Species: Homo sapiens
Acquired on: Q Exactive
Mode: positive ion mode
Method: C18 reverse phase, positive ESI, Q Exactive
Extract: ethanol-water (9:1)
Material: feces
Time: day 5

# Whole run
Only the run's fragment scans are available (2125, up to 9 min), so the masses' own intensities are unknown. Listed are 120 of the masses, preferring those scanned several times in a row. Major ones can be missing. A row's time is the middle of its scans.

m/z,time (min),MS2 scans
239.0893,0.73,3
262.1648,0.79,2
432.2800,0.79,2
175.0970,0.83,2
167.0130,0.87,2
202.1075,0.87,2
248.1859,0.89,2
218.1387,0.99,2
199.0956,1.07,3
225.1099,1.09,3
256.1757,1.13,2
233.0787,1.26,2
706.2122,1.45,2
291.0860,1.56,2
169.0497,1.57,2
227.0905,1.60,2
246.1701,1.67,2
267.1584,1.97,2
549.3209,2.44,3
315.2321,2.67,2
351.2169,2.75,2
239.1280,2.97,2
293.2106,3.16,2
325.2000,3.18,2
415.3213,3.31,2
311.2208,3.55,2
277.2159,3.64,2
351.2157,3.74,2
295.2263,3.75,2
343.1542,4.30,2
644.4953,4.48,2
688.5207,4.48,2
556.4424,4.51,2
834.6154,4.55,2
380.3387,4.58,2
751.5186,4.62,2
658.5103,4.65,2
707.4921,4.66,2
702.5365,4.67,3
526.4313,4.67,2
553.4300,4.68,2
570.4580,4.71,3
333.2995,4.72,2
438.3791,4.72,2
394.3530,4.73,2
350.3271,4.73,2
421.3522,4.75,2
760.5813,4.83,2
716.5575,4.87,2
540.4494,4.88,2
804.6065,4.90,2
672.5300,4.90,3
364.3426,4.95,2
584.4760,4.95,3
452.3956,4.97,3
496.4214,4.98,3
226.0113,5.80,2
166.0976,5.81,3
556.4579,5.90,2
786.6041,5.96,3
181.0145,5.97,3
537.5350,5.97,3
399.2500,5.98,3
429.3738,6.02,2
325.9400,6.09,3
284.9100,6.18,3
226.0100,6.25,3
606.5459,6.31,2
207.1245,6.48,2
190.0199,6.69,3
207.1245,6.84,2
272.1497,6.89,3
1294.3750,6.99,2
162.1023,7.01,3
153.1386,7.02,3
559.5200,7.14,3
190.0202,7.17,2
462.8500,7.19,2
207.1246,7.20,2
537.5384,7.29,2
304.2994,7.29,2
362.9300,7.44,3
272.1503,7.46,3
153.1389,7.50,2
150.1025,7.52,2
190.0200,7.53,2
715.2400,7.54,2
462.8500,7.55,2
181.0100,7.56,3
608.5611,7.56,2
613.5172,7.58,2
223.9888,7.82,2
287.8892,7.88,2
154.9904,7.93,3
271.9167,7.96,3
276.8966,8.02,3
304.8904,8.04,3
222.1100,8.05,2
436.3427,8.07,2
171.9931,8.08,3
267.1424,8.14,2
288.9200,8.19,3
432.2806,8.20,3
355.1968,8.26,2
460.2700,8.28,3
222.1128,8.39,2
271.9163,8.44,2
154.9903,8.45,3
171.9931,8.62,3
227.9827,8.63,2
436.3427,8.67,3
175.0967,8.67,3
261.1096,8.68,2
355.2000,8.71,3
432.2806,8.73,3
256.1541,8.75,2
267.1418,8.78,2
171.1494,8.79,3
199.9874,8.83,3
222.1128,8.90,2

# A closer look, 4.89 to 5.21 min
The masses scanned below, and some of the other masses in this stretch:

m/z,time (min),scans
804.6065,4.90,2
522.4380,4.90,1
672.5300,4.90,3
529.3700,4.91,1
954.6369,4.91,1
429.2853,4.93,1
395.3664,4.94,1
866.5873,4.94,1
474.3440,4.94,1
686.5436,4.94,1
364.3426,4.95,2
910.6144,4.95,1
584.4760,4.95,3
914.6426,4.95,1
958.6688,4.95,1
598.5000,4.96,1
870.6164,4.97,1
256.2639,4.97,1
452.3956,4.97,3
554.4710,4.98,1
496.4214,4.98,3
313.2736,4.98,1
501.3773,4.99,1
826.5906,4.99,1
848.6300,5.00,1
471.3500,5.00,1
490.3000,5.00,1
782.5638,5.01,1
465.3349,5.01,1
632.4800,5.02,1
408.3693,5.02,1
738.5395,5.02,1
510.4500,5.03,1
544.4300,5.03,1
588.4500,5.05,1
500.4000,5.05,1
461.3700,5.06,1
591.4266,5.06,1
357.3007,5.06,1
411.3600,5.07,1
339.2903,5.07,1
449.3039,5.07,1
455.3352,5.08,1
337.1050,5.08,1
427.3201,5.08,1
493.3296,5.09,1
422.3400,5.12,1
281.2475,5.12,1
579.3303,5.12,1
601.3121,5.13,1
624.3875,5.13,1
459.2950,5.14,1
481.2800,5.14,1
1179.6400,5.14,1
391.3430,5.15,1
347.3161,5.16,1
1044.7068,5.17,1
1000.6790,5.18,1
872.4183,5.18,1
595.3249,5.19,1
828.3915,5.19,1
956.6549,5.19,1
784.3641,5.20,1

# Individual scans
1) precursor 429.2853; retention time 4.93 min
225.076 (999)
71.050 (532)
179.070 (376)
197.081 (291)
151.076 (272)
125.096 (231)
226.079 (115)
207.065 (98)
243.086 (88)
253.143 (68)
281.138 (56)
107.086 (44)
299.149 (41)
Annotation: C23H41O7+; most likely C23H40O7 as [M+H]+. No structure assigned.
Peak formulas, by exact mass:
- 71.050: C4H7O+
- 107.086: C8H11+
- 125.096: C8H13O+
- 151.076: C9H11O2+
- 179.070: C10H11O3+
- 197.081: C10H13O4+
- 207.065: C11H11O4+
- 225.076: C11H13O5+
- 243.086: C11H15O6+
- 253.143: C14H21O4+
- 299.149: C15H23O6+

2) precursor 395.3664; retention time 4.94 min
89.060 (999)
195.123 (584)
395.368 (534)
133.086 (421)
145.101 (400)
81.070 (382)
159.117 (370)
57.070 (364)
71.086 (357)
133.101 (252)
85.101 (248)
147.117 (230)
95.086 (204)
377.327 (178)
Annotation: C29H47+; most likely C29H50O2 as [M+H-2H2O]+. No structure assigned. Class: Steroids and steroid derivatives. A better scan would help confirm this.
Peak formulas, by exact mass:
- 57.070: C4H9+
- 71.086: C5H11+
- 81.070: C6H9+
- 85.101: C6H13+
- 95.086: C7H11+
- 133.101: C10H13+
- 145.101: C11H13+
- 147.117: C11H15+
- 159.117: C12H15+
- 395.368: precursor

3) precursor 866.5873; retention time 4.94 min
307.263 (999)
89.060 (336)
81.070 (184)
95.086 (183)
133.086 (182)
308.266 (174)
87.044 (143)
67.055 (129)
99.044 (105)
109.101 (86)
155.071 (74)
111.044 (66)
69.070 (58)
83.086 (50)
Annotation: Tentative composition C44H84NO15+.
Peak formulas, by exact mass:
- 67.055: C5H7+
- 69.070: C5H9+
- 81.070: C6H9+
- 83.086: C6H11+
- 87.044: C4H7O2+
- 89.060: C4H9O2+
- 95.086: C7H11+
- 99.044: C5H7O2+
- 109.101: C8H13+
- 111.044: C6H7O2+
- 133.086: C6H13O3+
- 155.071: C8H11O3+
- 307.263: C20H35O2+

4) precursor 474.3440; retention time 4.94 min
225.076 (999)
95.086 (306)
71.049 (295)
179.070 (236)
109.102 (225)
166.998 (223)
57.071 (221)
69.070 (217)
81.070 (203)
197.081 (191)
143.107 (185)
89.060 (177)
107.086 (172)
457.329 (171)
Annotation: By mass alone: 109.102 C8H13+, 107.086 C8H11+, 95.086 C7H11+, 89.060 C4H9O2+, 81.070 C6H9+, 69.070 C5H9+, 57.071 C4H9+. Commonly read as 89.060 (polyethylene glycol unit), though other structures fit.

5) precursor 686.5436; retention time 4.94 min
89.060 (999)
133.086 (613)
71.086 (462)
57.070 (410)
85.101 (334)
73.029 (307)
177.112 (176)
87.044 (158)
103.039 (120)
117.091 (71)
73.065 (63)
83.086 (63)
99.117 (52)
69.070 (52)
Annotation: Tentatively CCCCCCCCCCCCCCCOCCOCCOCCOCCOCCOCCOCCOCCOCCOCCO or a related isomer (C35H72O11, [M+NH4]+). Class: Organooxygen compounds.
Peak formulas, by exact mass:
- 57.070: C4H9+
- 69.070: C5H9+
- 71.086: C5H11+
- 73.029: C3H5O2+
- 73.065: C4H9O+
- 83.086: C6H11+
- 85.101: C6H13+
- 87.044: C4H7O2+
- 89.060: C4H9O2+
- 99.117: C7H15+
- 103.039: C4H7O3+
- 117.091: C6H13O2+
- 133.086: C6H13O3+
- 177.112: C8H17O4+
Candidates for C35H72O11 [M+NH4]+, with the chance of each:
- CCCCCCCCCCCCCCCOCCOCCOCCOCCOCCOCCOCCOCCOCCOCCO: 0.40
- something else: 0.60

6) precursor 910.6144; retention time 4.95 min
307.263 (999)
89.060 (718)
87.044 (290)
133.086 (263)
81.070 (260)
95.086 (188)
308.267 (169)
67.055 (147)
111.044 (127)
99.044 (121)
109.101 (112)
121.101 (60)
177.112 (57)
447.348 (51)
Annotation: Tentative composition C46H88NO16+.
Peak formulas, by exact mass:
- 67.055: C5H7+
- 81.070: C6H9+
- 87.044: C4H7O2+
- 89.060: C4H9O2+
- 95.086: C7H11+
- 99.044: C5H7O2+
- 109.101: C8H13+
- 111.044: C6H7O2+
- 121.101: C9H13+
- 133.086: C6H13O3+
- 177.112: C8H17O4+
- 307.263: C20H35O2+
- 447.348: C28H47O4+

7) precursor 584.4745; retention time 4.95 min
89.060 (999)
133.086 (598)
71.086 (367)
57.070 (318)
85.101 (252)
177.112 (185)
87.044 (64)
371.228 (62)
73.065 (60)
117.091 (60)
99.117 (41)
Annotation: Tentatively CCCCCCCCCCCCCCOCCOCCOCCOCCOCCOCCOCCOCCO or a related isomer (C30H62O9, [M+NH4]+).
Peak formulas, by exact mass:
- 57.070: C4H9+
- 71.086: C5H11+
- 73.065: C4H9O+
- 85.101: C6H13+
- 87.044: C4H7O2+
- 89.060: C4H9O2+
- 99.117: C7H15+
- 117.091: C6H13O2+
- 133.086: C6H13O3+
- 177.112: C8H17O4+
- 371.228: C16H35O9+

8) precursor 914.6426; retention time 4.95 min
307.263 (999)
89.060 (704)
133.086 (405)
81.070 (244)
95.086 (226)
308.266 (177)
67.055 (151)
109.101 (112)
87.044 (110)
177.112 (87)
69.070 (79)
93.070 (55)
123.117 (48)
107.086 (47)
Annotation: Tentative composition C46H92NO16+.
Peak formulas, by exact mass:
- 67.055: C5H7+
- 69.070: C5H9+
- 81.070: C6H9+
- 87.044: C4H7O2+
- 89.060: C4H9O2+
- 93.070: C7H9+
- 95.086: C7H11+
- 107.086: C8H11+
- 109.101: C8H13+
- 123.117: C9H15+
- 133.086: C6H13O3+
- 177.112: C8H17O4+
- 307.263: C20H35O2+
Candidates for C46H88O16 [M+NH4]+, with the chance of each:
- CCCCCC=CCC=CCCCCCCCC(=O)OCCOCCOCCOCCOCCOCCOCCOCCOCCOCCOCCOCCOCCOCCO (in silico): 0.12
- something else: 0.88

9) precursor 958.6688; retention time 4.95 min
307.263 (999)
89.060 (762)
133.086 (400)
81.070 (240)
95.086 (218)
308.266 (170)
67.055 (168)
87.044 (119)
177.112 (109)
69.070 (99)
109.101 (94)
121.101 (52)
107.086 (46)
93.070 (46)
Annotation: Tentative composition C48H96NO17+.
Peak formulas, by exact mass:
- 67.055: C5H7+
- 69.070: C5H9+
- 81.070: C6H9+
- 87.044: C4H7O2+
- 89.060: C4H9O2+
- 93.070: C7H9+
- 95.086: C7H11+
- 107.086: C8H11+
- 109.101: C8H13+
- 121.101: C9H13+
- 133.086: C6H13O3+
- 177.112: C8H17O4+
- 307.263: C20H35O2+
Candidates for C48H92O17 [M+NH4]+, with the chance of each:
- CCCCCC=CCC=CCCCCCCCC(=O)OCCOCCOCCOCCOCCOCCOCCOCCOCCOCCOCCOCCOCCOCCOCCO (in silico): 0.15
- something else: 0.85

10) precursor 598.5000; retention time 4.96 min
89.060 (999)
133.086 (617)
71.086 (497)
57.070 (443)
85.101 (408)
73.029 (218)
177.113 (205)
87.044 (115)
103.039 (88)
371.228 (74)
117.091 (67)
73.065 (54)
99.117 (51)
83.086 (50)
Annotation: By mass alone: 103.039 C4H7O3+, 99.117 C7H15+, 89.060 C4H9O2+, 87.044 C4H7O2+, 85.101 C6H13+, 83.086 C6H11+, 73.029 C3H5O2+, 71.086 C5H11+, 57.070 C4H9+. Commonly read as 89.060 (polyethylene glycol unit), though other structures fit.

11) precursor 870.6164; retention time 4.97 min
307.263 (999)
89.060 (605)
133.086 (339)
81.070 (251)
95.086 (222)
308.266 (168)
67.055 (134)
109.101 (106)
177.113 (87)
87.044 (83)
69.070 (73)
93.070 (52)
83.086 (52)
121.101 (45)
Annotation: Tentative composition C42H89NNaO15+. Another ion of the same compound would help confirm this.
Peak formulas, by exact mass:
- 67.055: C5H7+
- 69.070: C5H9+
- 81.070: C6H9+
- 83.086: C6H11+
- 87.044: C4H7O2+
- 89.060: C4H9O2+
- 93.070: C7H9+
- 95.086: C7H11+
- 109.101: C8H13+
- 121.101: C9H13+
- 133.086: C6H13O3+
- 177.113: C8H17O4+

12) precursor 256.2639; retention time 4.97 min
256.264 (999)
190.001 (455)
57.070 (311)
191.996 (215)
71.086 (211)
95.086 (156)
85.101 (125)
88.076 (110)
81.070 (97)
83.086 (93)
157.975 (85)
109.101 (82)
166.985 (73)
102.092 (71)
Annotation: The ion is C16H34NO+.
Peak formulas, by exact mass:
- 57.070: C4H9+
- 71.086: C5H11+
- 81.070: C6H9+
- 83.086: C6H11+
- 85.101: C6H13+
- 88.076: C4H10NO+
- 95.086: C7H11+
- 102.092: C5H12NO+
- 109.101: C8H13+
- 256.264: precursor

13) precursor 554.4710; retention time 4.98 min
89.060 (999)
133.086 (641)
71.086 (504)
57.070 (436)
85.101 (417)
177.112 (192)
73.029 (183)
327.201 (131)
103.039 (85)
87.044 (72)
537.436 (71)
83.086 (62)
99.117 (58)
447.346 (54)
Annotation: By mass alone: 103.039 C4H7O3+, 99.117 C7H15+, 89.060 C4H9O2+, 87.044 C4H7O2+, 85.101 C6H13+, 83.086 C6H11+, 73.029 C3H5O2+, 71.086 C5H11+, 57.070 C4H9+. Commonly read as 89.060 (polyethylene glycol unit), though other structures fit.

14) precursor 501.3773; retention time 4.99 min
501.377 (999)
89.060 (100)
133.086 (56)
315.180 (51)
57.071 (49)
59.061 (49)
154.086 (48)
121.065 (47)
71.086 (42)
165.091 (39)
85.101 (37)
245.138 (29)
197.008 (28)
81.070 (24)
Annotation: Tentatively 3,6,9,12,15,18-Hexaoxadotriacontan-1-ol, CCCCCCCCCCCCCCOCCOCCOCCOCCOCCOCCO or a related isomer (C26H54O7, [M+Na]+). Class: Organooxygen compounds. Another ion of the same compound would help confirm this.
Peak formulas, by exact mass:
- 57.071: C4H9+
- 71.086: C5H11+
- 81.070: C6H9+
- 85.101: C6H13+
- 121.065: C8H9O+
- 165.091: C10H13O2+
- 315.180: C14H28NaO6+
- 501.377: precursor

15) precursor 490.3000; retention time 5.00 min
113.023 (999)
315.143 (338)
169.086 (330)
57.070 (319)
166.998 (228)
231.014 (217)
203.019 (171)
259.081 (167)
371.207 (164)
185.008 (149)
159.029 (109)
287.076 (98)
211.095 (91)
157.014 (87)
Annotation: C24H44NO9+; most likely C24H40O9 as [M+NH4]+. No structure assigned. A better scan would help confirm this.
Peak formulas, by exact mass:
- 57.070: C4H9+
- 113.023: C5H5O3+
- 157.014: C6H5O5+
- 159.029: C6H7O5+
- 169.086: C9H13O3+
- 185.008: C7H5O6+
- 203.019: C7H7O7+
- 231.014: C8H7O8+
- 259.081: C11H15O7+
- 315.143: C15H23O7+
- 371.207: C19H31O7+

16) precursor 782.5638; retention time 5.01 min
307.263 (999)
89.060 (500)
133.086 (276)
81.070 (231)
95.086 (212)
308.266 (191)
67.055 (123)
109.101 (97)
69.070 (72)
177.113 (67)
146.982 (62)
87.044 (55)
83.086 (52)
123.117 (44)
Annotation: C40H80NO13+; most likely C40H76O13 as [M+NH4]+. No structure assigned.
Peak formulas, by exact mass:
- 67.055: C5H7+
- 69.070: C5H9+
- 81.070: C6H9+
- 83.086: C6H11+
- 87.044: C4H7O2+
- 89.060: C4H9O2+
- 95.086: C7H11+
- 109.101: C8H13+
- 123.117: C9H15+
- 133.086: C6H13O3+
- 177.113: C8H17O4+
- 307.263: C20H35O2+
Candidates for C40H76O13 [M+NH4]+, with the chance of each:
- CCCCCC=CCC=CCCCCCCCC(=O)OCCOCCOCCOCCOCCOCCOCCOCCOCCOCCOCCO (in silico): 0.20
- something else: 0.80

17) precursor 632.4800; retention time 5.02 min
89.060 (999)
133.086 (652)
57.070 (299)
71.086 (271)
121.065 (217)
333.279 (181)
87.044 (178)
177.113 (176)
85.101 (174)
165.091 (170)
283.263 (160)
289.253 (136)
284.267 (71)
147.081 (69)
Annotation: By mass alone: 89.060 C4H9O2+, 87.044 C4H7O2+, 85.101 C6H13+, 71.086 C5H11+, 57.070 C4H9+. Commonly read as 89.060 (polyethylene glycol unit), though other structures fit.

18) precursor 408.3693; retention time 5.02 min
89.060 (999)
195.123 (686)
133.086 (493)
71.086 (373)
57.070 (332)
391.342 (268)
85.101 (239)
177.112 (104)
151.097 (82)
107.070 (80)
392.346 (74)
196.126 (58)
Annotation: Tentatively 2-[2-[2-(2-tetradecoxyethoxy)ethoxy]ethoxy]ethanol, CCCCCCCCCCCCCCOCCOCCOCCOCCO or a related isomer (C22H46O5, [M+NH4]+). Class: Organooxygen compounds.
Peak formulas, by exact mass:
- 57.070: C4H9+
- 71.086: C5H11+
- 85.101: C6H13+
- 107.070: C4H11O3+
- 151.097: C6H15O4+
- 195.123: C8H19O5+
- 391.342: C22H47O5+ (loss of NH3)

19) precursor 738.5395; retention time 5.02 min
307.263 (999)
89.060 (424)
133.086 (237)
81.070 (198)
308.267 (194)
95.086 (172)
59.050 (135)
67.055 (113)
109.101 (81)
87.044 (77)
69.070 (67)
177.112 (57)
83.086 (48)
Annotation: Tentatively CCCCCC=CCC=CCCCCCCCC(=O)OCCOCCOCCOCCOCCOCCOCCOCCOCCOCCO or a related isomer (C38H72O12, [M+NH4]+).
Peak formulas, by exact mass:
- 59.050: C3H7O+
- 67.055: C5H7+
- 69.070: C5H9+
- 81.070: C6H9+
- 83.086: C6H11+
- 87.044: C4H7O2+
- 89.060: C4H9O2+
- 95.086: C7H11+
- 109.101: C8H13+
- 133.086: C6H13O3+
- 177.112: C8H17O4+
- 307.263: C20H35O2+

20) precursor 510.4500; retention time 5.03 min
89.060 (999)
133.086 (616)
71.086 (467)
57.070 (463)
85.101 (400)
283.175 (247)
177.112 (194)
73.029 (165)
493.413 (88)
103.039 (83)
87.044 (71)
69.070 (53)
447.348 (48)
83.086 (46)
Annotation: By mass alone: 103.039 C4H7O3+, 89.060 C4H9O2+, 87.044 C4H7O2+, 85.101 C6H13+, 73.029 C3H5O2+, 71.086 C5H11+, 69.070 C5H9+, 57.070 C4H9+. Commonly read as 89.060 (polyethylene glycol unit), though other structures fit.

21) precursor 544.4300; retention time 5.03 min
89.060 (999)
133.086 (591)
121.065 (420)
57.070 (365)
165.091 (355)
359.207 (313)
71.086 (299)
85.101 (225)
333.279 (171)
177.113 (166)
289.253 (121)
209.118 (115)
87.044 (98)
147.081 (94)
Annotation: By mass alone: 89.060 C4H9O2+, 87.044 C4H7O2+, 85.101 C6H13+, 71.086 C5H11+, 57.070 C4H9+. Commonly read as 89.060 (polyethylene glycol unit), though other structures fit. Ranked ion formulas (unconfirmed): C29H58N3O6+, score 0.08.

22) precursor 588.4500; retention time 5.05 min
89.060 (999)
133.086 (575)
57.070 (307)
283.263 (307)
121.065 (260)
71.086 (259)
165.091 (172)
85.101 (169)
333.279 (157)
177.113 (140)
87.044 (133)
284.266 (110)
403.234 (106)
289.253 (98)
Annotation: Tentatively CCCCCCCCCCCCc1ccc(OCCOCCOCCOCCOCCOCCOCCO)cc1 or a related isomer (C32H58O8, [M+NH4]+).
Peak formulas, by exact mass:
- 57.070: C4H9+
- 71.086: C5H11+
- 85.101: C6H13+
- 87.044: C4H7O2+
- 121.065: C8H9O+
- 165.091: C10H13O2+
- 283.263: C18H35O2+
- 289.253: C20H33O+
- 403.234: C20H35O8+
Candidates for C32H58O8 [M+NH4]+, with the chance of each:
- CCCCCCCCCCCCc1ccc(OCCOCCOCCOCCOCCOCCOCCO)cc1: 0.09
- CCCCCCCCCCC(C)c1ccc(OCCOCCOCCOCCOCCOCCOCCO)cc1 (in silico): 0.03
- something else: 0.88

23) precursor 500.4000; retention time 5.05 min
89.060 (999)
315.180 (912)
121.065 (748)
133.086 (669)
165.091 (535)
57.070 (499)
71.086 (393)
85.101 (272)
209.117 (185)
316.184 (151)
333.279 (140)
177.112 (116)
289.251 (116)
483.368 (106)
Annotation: By mass alone: 89.060 C4H9O2+, 85.101 C6H13+, 71.086 C5H11+, 57.070 C4H9+. Commonly read as 89.060 (polyethylene glycol unit), though other structures fit.

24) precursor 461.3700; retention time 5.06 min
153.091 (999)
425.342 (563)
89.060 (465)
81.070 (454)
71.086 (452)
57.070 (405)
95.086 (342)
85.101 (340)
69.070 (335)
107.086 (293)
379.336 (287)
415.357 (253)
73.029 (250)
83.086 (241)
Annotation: By mass alone: 107.086 C8H11+, 95.086 C7H11+, 89.060 C4H9O2+, 85.101 C6H13+, 83.086 C6H11+, 81.070 C6H9+, 73.029 C3H5O2+, 71.086 C5H11+, 69.070 C5H9+, 57.070 C4H9+. Commonly read as 89.060 (polyethylene glycol unit), though other structures fit.

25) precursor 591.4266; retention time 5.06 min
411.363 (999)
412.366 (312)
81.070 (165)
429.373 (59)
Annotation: Tentatively CCC(CCC(C)C1CCC2C3C(=O)C=C4CC(OC5OC(CO)C(O)C(O)C5O)CCC4(C)C3CCC12C)C(C)C or a related isomer (C35H58O7, [M+H]+). Class: Steroids and steroid derivatives.
Peak formulas, by exact mass:
- 81.070: C6H9+
- 411.363: C29H47O+
- 429.373: C29H49O2+

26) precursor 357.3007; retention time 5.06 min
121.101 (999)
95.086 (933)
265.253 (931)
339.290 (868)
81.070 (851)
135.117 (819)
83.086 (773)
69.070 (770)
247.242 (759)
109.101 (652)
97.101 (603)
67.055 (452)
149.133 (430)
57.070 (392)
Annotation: C21H40O4, seen as [M+H]+: MG 18:1.
Peak formulas, by exact mass:
- 57.070: C4H9+
- 67.055: C5H7+
- 69.070: C5H9+
- 81.070: C6H9+
- 83.086: C6H11+
- 95.086: C7H11+
- 97.101: C7H13+
- 109.101: C8H13+
- 121.101: C9H13+
- 135.117: C10H15+
- 149.133: C11H17+
- 247.242: C18H31+
- 265.253: C18H33O+ (loss of C3H8O3)
- 339.290: C21H39O3+ (loss of H2O)

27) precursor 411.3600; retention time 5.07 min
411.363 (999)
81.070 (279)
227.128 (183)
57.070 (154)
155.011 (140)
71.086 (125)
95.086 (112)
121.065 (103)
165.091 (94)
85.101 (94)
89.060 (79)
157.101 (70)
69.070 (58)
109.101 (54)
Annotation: Tentative composition C29H47O+.
Peak formulas, by exact mass:
- 57.070: C4H9+
- 69.070: C5H9+
- 71.086: C5H11+
- 81.070: C6H9+
- 85.101: C6H13+
- 95.086: C7H11+
- 109.101: C8H13+
- 121.065: C8H9O+
- 157.101: C12H13+
- 411.363: precursor
Candidates for C29H46O [M+H]+, with the chance of each:
- Stigmasta-3,5-dien-7-one, CCC(CCC(C)C1CCC2C3C(=O)C=C4C=CCCC4(C)C3CCC12C)C(C)C: 0.34
- CCC(CCC(C)C1CCC2C3=CC=C4CC(O)C=CC4(C)C3CCC21C)C(C)C: 0.04
- something else: 0.62

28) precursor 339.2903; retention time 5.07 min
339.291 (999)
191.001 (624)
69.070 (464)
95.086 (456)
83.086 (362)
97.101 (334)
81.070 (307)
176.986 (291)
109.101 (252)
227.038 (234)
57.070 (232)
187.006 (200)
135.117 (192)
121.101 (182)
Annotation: Elutes with scan 26, and the two masses fit one molecule, C21H40O4, as [M+H]+ there and [M+H-H2O]+ here. That would make the ion C21H39O3+.
Peak formulas, by exact mass:
- 57.070: C4H9+
- 69.070: C5H9+
- 81.070: C6H9+
- 83.086: C6H11+
- 95.086: C7H11+
- 97.101: C7H13+
- 109.101: C8H13+
- 121.101: C9H13+
- 135.117: C10H15+
- 339.291: precursor

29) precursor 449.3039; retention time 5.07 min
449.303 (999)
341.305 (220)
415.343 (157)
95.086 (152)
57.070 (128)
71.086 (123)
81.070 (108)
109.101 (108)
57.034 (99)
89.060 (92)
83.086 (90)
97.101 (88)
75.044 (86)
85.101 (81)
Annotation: C28H42NaO3+; most likely C28H42O3 as [M+Na]+. No structure assigned.
Peak formulas, by exact mass:
- 57.034: C3H5O+
- 57.070: C4H9+
- 71.086: C5H11+
- 75.044: C3H7O2+
- 81.070: C6H9+
- 83.086: C6H11+
- 85.101: C6H13+
- 95.086: C7H11+
- 97.101: C7H13+
- 109.101: C8H13+
- 449.303: precursor

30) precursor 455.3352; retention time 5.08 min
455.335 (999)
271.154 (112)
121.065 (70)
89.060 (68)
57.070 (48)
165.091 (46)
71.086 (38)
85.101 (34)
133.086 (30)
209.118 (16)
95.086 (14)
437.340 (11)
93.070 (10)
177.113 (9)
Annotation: C24H48NaO6+; most likely C24H48O6 as [M+Na]+. No structure assigned. Class: Glycerolipids. Another ion of the same compound would help confirm this.
Peak formulas, by exact mass:
- 57.070: C4H9+
- 71.086: C5H11+
- 85.101: C6H13+
- 93.070: C7H9+
- 95.086: C7H11+
- 121.065: C8H9O+
- 165.091: C10H13O2+
- 209.118: C12H17O3+
- 455.335: precursor

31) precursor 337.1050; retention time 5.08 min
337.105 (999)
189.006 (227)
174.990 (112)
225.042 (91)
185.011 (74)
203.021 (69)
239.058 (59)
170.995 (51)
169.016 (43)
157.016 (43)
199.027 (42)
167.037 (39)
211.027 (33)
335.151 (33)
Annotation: Tentative composition C18H18NaO5+. A better scan would help confirm this.

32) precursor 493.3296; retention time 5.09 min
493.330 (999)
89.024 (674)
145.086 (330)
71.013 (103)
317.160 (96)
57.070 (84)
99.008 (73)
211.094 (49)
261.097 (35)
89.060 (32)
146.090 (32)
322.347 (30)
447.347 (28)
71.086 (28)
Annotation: Tentative composition C30H46NaO4+. A better scan would help confirm this.
Peak formulas, by exact mass:
- 57.070: C4H9+
- 71.013: C3H3O2+
- 71.086: C5H11+
- 89.024: C3H5O3+
- 99.008: C4H3O3+
- 145.086: C7H13O3+
- 211.094: C9H16NaO4+
- 493.330: precursor
Candidates for C30H46O4 [M+Na]+, with the chance of each:
- enoxolone, CC1(C(=O)O)CCC2(C)CCC3(C)C(=CC(=O)C4C5(C)CCC(O)C(C)(C)C5CCC43C)C2C1: 0.15
- something else: 0.85

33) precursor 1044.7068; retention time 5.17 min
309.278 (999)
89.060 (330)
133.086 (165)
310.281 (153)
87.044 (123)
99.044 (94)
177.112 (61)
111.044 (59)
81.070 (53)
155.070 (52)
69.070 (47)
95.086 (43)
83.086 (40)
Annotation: Tentative composition C52H102NO19+.
Peak formulas, by exact mass:
- 69.070: C5H9+
- 81.070: C6H9+
- 83.086: C6H11+
- 87.044: C4H7O2+
- 89.060: C4H9O2+
- 95.086: C7H11+
- 99.044: C5H7O2+
- 111.044: C6H7O2+
- 133.086: C6H13O3+
- 155.070: C8H11O3+
- 177.112: C8H17O4+
- 309.278: C20H37O2+

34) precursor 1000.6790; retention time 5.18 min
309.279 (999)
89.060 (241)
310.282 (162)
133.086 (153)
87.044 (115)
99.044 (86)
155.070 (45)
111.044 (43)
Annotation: By mass alone: 89.060 C4H9O2+, 87.044 C4H7O2+. Commonly read as 89.060 (polyethylene glycol unit), though other structures fit.

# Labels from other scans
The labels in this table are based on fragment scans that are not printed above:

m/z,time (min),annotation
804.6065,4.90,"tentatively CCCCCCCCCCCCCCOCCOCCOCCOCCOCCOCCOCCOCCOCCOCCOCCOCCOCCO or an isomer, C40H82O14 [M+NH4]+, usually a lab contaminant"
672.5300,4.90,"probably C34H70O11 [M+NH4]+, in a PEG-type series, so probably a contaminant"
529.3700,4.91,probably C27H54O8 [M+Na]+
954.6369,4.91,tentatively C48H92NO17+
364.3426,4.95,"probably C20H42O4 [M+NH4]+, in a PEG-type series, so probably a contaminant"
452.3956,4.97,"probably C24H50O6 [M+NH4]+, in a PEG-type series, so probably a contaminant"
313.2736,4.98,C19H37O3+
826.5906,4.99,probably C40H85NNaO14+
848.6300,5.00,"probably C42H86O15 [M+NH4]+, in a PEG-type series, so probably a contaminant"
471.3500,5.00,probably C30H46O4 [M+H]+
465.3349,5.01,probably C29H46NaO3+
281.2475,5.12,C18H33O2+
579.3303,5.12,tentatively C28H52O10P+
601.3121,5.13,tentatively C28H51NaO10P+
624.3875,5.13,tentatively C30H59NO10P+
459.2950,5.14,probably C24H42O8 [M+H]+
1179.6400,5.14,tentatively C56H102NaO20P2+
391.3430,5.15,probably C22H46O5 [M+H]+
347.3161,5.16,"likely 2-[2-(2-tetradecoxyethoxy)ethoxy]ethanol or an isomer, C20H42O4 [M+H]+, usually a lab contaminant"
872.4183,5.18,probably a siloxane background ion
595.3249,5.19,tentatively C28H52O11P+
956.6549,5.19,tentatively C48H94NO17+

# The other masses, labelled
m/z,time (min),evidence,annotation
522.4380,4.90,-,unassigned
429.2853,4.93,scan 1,probably C23H40O7 [M+H]+
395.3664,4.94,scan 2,probably C29H50O2 [M+H-2H2O]+
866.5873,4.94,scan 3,tentatively C44H84NO15+
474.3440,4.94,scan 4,unassigned
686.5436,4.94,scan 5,"tentatively CCCCCCCCCCCCCCCOCCOCCOCCOCCOCCOCCOCCOCCOCCOCCO or an isomer, C35H72O11 [M+NH4]+, usually a lab contaminant"
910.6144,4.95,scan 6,tentatively C46H88NO16+
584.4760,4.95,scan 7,"tentatively CCCCCCCCCCCCCCOCCOCCOCCOCCOCCOCCOCCOCCO or an isomer, C30H62O9 [M+NH4]+, usually a lab contaminant"
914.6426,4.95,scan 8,tentatively C46H92NO16+
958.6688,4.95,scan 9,tentatively C48H96NO17+
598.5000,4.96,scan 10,unassigned
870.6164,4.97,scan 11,tentatively C42H89NNaO15+
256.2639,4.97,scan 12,C16H34NO+
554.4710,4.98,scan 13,unassigned
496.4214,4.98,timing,"probably [M+NH4]+ of the molecule that gives 501.3773 (tentatively 3,6,9,12,15,18-Hexaoxadotriacontan-1-ol or an isomer), usually a lab contaminant"
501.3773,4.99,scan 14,"tentatively 3,6,9,12,15,18-Hexaoxadotriacontan-1-ol or an isomer, C26H54O7 [M+Na]+, usually a lab contaminant"
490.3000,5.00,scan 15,probably C24H40O9 [M+NH4]+
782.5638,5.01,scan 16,probably C40H76O13 [M+NH4]+
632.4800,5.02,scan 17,unassigned
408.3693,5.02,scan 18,"tentatively 2-[2-[2-(2-tetradecoxyethoxy)ethoxy]ethoxy]ethanol or an isomer, C22H46O5 [M+NH4]+, usually a lab contaminant"
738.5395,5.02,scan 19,"tentatively CCCCCC=CCC=CCCCCCCCC(=O)OCCOCCOCCOCCOCCOCCOCCOCCOCCOCCO or an isomer, C38H72O12 [M+NH4]+, usually a lab contaminant"
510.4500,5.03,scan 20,unassigned
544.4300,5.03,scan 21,unassigned
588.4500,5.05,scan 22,"tentatively CCCCCCCCCCCCc1ccc(OCCOCCOCCOCCOCCOCCOCCO)cc1 or an isomer, C32H58O8 [M+NH4]+, usually a lab contaminant"
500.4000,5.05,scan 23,unassigned
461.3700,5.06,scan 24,unassigned
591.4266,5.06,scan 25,"tentatively CCC(CCC(C)C1CCC2C3C(=O)C=C4CC(OC5OC(CO)C(O)C(O)C5O)CCC4(C)C3CCC12C)C(C)C or an isomer, C35H58O7 [M+H]+"
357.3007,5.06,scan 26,"putatively MG 18:1, C21H40O4 [M+H]+"
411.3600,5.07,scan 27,tentatively C29H47O+
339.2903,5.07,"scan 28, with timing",probably [M+H-H2O]+ of the molecule that gives 357.3007 (putatively MG 18:1)
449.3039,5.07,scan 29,probably C28H42O3 [M+Na]+
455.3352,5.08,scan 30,probably C24H48O6 [M+Na]+
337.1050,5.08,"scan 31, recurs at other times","tentatively C18H18NaO5+ (perhaps background, or a peak's tail)"
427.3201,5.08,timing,probably [M+H]+ of the molecule that gives 449.3039 (C28H42O3)
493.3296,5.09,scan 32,tentatively C30H46NaO4+
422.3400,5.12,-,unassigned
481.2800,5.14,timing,probably [M+Na]+ of the molecule that gives 459.2950 (C24H42O8)
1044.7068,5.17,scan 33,tentatively C52H102NO19+
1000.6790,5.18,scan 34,unassigned
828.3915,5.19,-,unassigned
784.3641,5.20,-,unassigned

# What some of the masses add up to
- At 4.99 min, 2 masses probably come from one molecule, tentatively 3,6,9,12,15,18-Hexaoxadotriacontan-1-ol or an isomer (C26H54O7), usually a lab contaminant: 501.3773 [M+Na]+ and 496.4214 [M+NH4]+.
- At 5.06 min, 2 masses probably come from one molecule, putatively MG 18:1 (C21H40O4): 357.3007 [M+H]+ and 339.2903 [M+H-H2O]+.
- At 5.07 min, 2 masses probably come from one molecule, C28H42O3: 449.3039 [M+Na]+ and 427.3201 [M+H]+.
- At 5.14 min, 2 masses probably come from one molecule, C24H42O8: 459.2950 [M+H]+ and 481.2800 [M+Na]+.